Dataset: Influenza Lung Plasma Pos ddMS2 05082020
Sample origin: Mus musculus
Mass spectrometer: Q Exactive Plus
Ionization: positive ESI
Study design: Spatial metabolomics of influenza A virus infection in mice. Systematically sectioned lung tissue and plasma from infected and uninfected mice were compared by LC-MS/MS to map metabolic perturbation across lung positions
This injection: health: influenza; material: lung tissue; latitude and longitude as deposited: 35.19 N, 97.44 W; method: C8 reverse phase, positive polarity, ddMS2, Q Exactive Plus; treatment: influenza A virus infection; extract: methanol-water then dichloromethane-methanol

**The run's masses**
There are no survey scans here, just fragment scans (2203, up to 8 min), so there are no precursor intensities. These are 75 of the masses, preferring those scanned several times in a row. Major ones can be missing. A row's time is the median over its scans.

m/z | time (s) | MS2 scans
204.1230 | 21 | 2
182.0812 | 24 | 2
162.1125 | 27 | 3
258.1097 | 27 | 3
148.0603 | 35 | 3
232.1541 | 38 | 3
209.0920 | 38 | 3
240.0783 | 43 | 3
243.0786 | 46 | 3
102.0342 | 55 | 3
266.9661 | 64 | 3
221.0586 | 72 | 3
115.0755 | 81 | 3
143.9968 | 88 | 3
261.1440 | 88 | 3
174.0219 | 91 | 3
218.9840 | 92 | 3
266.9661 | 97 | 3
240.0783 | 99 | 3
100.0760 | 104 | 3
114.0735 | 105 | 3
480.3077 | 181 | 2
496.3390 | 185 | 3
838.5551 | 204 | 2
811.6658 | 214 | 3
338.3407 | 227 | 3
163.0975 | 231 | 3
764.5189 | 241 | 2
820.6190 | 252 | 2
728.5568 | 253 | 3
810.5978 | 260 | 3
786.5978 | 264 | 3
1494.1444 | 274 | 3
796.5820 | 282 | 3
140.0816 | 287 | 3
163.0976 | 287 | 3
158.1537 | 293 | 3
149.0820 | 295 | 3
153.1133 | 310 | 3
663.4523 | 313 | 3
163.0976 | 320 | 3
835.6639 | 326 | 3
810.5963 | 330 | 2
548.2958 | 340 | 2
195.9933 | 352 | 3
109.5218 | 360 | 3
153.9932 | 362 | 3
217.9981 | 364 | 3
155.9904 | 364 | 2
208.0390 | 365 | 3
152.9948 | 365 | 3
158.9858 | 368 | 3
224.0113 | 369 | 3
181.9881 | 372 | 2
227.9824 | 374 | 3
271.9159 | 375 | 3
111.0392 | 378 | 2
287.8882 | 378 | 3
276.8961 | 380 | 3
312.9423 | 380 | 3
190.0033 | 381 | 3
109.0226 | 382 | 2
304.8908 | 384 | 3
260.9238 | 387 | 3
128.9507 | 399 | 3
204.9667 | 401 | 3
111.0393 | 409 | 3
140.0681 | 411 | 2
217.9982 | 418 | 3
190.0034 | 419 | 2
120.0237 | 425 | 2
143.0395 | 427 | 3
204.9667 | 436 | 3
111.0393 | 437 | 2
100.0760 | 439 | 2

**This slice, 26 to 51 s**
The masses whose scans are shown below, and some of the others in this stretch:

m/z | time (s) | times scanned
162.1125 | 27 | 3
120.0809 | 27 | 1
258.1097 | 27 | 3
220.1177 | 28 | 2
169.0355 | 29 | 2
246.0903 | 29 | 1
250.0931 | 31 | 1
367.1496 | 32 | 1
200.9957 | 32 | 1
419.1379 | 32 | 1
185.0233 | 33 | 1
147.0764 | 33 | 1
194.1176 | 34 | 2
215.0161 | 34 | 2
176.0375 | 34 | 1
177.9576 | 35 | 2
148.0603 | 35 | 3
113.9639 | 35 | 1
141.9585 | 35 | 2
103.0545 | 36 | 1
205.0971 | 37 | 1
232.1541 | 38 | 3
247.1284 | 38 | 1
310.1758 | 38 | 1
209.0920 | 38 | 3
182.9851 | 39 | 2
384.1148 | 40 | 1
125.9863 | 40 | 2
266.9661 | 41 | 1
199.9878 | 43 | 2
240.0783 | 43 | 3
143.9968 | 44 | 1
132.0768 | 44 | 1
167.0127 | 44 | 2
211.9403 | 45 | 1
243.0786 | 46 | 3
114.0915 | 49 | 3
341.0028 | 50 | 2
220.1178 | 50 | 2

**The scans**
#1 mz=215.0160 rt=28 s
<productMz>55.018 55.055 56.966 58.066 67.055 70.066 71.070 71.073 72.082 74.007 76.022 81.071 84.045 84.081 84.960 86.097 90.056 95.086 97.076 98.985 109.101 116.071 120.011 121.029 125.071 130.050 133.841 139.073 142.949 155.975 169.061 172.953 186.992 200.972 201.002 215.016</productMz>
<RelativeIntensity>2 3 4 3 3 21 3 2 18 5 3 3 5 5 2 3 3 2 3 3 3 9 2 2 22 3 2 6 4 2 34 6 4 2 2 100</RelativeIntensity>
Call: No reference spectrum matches. No confident formula. Fragments with one fitting formula: 55.018 C3H3O+.

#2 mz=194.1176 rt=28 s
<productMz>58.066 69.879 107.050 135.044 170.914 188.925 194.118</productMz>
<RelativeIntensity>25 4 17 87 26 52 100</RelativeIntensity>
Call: [M]+ of C11H16NO2; a weak lead is (4-carboxyphenyl)methyl-trimethylazanium, C[N+](C)(C)Cc1ccc(C(=O)O)cc1 or something close to it. Confidence 0.51.
Peak assignments:
194.118 = precursor
135.044 = C8H7O2+ loss of C3H9N
107.050 = C7H7O+ loss of C4H9NO
58.066 = C3H8N+
Ranked candidates for C11H16NO2 [M]+:
(4-carboxyphenyl)methyl-trimethylazanium, C[N+](C)(C)Cc1ccc(C(=O)O)cc1: 0.46
(3-carboxyphenyl)methyl-trimethylazanium, C[N+](C)(C)Cc1cccc(C(=O)O)c1: 0.03
other: 0.51

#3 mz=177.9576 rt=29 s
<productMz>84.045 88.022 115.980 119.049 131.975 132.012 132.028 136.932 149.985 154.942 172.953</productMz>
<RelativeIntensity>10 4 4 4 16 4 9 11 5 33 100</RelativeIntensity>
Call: Reads as inorganic or metal-containing ion. Confidence 0.80.

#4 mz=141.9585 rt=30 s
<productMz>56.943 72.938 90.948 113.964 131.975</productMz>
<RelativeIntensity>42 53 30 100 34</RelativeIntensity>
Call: Reads as inorganic or metal-containing ion. Confidence 0.80.

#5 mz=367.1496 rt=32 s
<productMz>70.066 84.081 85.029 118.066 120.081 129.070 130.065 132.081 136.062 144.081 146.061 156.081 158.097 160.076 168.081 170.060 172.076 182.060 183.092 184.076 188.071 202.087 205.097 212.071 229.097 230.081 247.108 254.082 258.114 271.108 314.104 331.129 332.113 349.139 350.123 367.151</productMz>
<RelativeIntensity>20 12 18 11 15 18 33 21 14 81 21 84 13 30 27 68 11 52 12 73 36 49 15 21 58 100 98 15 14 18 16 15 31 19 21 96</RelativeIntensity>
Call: Possibly a dimer of the ion at 184.076. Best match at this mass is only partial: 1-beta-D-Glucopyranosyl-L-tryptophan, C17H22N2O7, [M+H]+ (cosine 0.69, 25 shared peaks). Ranked ion formulas (unconfirmed): C17H23N2O7+ 0.93. If right, neutral C17H22N2O7, [M+H]+. If C17H23N2O7+: fragment formulas: 332.113 C17H18NO6+, 331.129 C17H19N2O5+, 314.104 C17H16NO5+, 271.108 C15H15N2O3+, 258.114 C15H16NO3+, 254.082 C15H12NO3+, 247.108 C13H15N2O3+, 230.081 C13H12NO3+, 229.097 C13H13N2O2+, 205.097 C11H13N2O2+, 202.087 C12H12NO2+, 188.071 C11H10NO2+, 184.076 C12H10NO+, 183.092 C12H11N2+, 182.060 C12H8NO+, 172.076 C11H10NO+, 170.060 C11H8NO+, 168.081 C12H10N+, 160.076 C10H10NO+, 158.097 C11H12N+, 156.081 C11H10N+, 146.061 C9H8NO+, 144.081 C10H10N+, 132.081 C9H10N+, 130.065 C9H8N+, 129.070 C10H9+, 120.081 C8H10N+, 118.066 C8H8N+, 85.029 C4H5O2+, 84.081 C5H10N+, 70.066 C4H8N+. Precursor loses H2O + NH3 to 332.113, 2 H2O to 331.129, C6H10O5 to 205.097.

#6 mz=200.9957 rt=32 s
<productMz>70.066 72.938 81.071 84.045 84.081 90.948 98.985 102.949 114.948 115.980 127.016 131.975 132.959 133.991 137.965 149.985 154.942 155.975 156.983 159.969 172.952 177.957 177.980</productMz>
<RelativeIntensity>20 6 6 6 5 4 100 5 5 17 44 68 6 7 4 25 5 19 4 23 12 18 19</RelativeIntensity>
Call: Reads as inorganic or metal-containing ion. Confidence 0.80.

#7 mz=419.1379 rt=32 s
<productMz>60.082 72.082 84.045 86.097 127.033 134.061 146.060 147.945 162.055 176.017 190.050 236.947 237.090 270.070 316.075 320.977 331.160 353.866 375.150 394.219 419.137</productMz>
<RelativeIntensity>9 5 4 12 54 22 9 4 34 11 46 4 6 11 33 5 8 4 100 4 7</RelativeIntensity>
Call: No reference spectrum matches. Ranked ion formulas (unconfirmed): C19H23N4O5S+ 0.49. Precursor loses CO2 to 375.150. Fragments with one fitting formula: 86.097 C5H12N+, 60.082 C3H10N+.

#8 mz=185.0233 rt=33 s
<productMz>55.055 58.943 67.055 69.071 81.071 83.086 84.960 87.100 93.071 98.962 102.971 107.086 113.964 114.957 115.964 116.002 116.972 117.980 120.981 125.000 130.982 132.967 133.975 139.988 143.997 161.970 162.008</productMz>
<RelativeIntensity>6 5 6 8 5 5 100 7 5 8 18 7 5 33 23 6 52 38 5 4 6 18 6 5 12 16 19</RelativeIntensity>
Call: Reads as inorganic or metal-containing ion. Confidence 0.80.

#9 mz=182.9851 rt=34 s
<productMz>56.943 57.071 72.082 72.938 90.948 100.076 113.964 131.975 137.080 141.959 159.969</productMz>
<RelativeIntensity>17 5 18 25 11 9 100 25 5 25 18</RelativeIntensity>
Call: Reads as inorganic or metal-containing ion. Confidence 0.80.

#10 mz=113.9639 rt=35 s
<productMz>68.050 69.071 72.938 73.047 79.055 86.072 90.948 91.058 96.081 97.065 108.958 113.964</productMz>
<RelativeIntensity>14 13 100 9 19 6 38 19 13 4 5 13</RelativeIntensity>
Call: Reads as iron adduct ion (FeC2H4NO+). Confidence 0.97.

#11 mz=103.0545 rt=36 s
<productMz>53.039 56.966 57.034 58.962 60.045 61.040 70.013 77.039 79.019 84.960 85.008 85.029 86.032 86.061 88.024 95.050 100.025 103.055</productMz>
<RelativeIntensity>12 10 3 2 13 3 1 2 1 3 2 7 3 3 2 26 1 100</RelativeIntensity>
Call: Composition C8H7+; not identified further. This scan alone may not settle the call.

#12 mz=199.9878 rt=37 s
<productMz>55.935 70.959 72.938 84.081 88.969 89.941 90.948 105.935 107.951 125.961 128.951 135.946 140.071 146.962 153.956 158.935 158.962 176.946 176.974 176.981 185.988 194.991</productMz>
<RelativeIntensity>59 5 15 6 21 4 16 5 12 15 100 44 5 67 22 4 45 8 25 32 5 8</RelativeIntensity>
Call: Reads as inorganic or metal-containing ion. Confidence 0.80.

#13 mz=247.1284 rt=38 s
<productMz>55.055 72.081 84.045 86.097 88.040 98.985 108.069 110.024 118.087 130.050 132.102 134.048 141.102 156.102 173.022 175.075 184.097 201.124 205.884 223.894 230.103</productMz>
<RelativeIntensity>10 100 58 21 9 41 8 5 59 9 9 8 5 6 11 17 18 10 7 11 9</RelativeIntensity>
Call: Tentatively gamma-glutamylvaline, CC(C)C(NC(=O)CCC(N)C(=O)O)C(=O)O (C10H18N2O5, [M+H]+). Confidence 0.51.
Peak assignments:
230.103 = C10H16NO5+ loss of NH3
201.124 = C9H17N2O3+ loss of CH2O2
184.097 = C9H14NO3+ loss of CH5NO2
156.102 = C8H14NO2+ loss of C2H5NO3
141.102 = C7H13N2O+
132.102 = C6H14NO2+
130.050 = C5H8NO3+
118.087 = C5H12NO2+
110.024 = C5H4NO2+
88.040 = C3H6NO2+
86.097 = C5H12N+
84.045 = C4H6NO+
72.081 = C4H10N+
55.055 = C4H7+
Ranked candidates for C10H18N2O5 [M+H]+:
gamma-glutamylvaline, CC(C)C(NC(=O)CCC(N)C(=O)O)C(=O)O: 0.51
2-amino-5-[[(1S)-1-carboxybutyl]amino]-5-oxopentanoic acid, CCCC(NC(=O)CCC(N)C(=O)O)C(=O)O: 0.05
H-glu-val-oh, CC(C)C(NC(=O)C(N)CCC(=O)O)C(=O)O: 0.03
other: 0.41

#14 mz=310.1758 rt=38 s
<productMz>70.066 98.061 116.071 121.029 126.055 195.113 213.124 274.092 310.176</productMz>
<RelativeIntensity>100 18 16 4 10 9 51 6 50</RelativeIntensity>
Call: Likely Pro-Pro-Pro, O=C(O)C1CCCN1C(=O)C1CCCN1C(=O)C1CCCN1 or a close isomer (C15H23N3O4, [M+H]+). Confidence 0.78.
Peak assignments:
310.176 = precursor
213.124 = C10H17N2O3+ loss of C5H7NO
195.113 = C10H15N2O2+
126.055 = C6H8NO2+
121.029 = C7H5O2+
116.071 = C5H10NO2+
98.061 = C5H8NO+
70.066 = C4H8N+

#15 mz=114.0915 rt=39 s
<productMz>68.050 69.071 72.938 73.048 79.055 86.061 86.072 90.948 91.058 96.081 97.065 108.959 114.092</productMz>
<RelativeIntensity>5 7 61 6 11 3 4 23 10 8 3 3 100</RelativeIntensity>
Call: C6H12NO+; most likely C6H11NO as [M+H]+. No structure assigned.

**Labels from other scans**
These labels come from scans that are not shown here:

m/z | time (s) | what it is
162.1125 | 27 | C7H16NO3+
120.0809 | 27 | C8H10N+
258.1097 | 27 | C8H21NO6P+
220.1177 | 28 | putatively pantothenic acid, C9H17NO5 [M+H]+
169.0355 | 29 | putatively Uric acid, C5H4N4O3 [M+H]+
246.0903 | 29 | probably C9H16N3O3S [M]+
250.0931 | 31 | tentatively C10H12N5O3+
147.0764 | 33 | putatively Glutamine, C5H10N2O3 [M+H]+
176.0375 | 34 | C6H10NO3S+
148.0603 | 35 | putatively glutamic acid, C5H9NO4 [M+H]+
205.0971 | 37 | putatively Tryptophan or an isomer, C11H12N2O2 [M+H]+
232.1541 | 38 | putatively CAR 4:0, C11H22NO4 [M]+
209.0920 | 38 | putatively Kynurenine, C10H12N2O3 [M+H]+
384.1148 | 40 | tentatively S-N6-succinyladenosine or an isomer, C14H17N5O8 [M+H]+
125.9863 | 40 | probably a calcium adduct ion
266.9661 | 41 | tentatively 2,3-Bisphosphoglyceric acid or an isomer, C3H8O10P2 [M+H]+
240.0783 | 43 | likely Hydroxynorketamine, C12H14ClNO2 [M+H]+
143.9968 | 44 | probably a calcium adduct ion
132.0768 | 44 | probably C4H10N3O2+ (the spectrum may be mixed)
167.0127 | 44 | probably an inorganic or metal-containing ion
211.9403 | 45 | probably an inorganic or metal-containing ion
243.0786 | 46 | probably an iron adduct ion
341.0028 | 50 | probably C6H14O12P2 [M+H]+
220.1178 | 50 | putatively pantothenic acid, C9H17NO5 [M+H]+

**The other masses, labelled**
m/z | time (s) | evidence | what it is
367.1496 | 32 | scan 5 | unlabelled
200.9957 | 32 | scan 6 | probably an inorganic or metal-containing ion
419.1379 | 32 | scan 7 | unlabelled
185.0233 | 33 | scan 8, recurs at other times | probably an inorganic or metal-containing ion (perhaps background, or a peak's tail)
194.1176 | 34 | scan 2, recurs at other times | tentatively (4-carboxyphenyl)methyl-trimethylazanium or an isomer, C11H16NO2 [M]+, usually a lab contaminant (perhaps background, or a peak's tail)
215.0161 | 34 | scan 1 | unlabelled
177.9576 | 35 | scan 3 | probably an inorganic or metal-containing ion
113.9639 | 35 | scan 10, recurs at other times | probably an iron adduct ion (perhaps background, or a peak's tail)
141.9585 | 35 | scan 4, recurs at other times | probably an inorganic or metal-containing ion (perhaps background, or a peak's tail)
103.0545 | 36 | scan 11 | probably C8H7+
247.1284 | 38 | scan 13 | tentatively gamma-glutamylvaline, C10H18N2O5 [M+H]+
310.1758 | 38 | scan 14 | likely Pro-Pro-Pro or an isomer, C15H23N3O4 [M+H]+
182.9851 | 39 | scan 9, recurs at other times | probably an inorganic or metal-containing ion (perhaps background, or a peak's tail)
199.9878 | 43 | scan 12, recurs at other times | probably an inorganic or metal-containing ion (perhaps background, or a peak's tail)
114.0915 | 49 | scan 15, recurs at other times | probably C6H11NO [M+H]+ (perhaps background, or a peak's tail)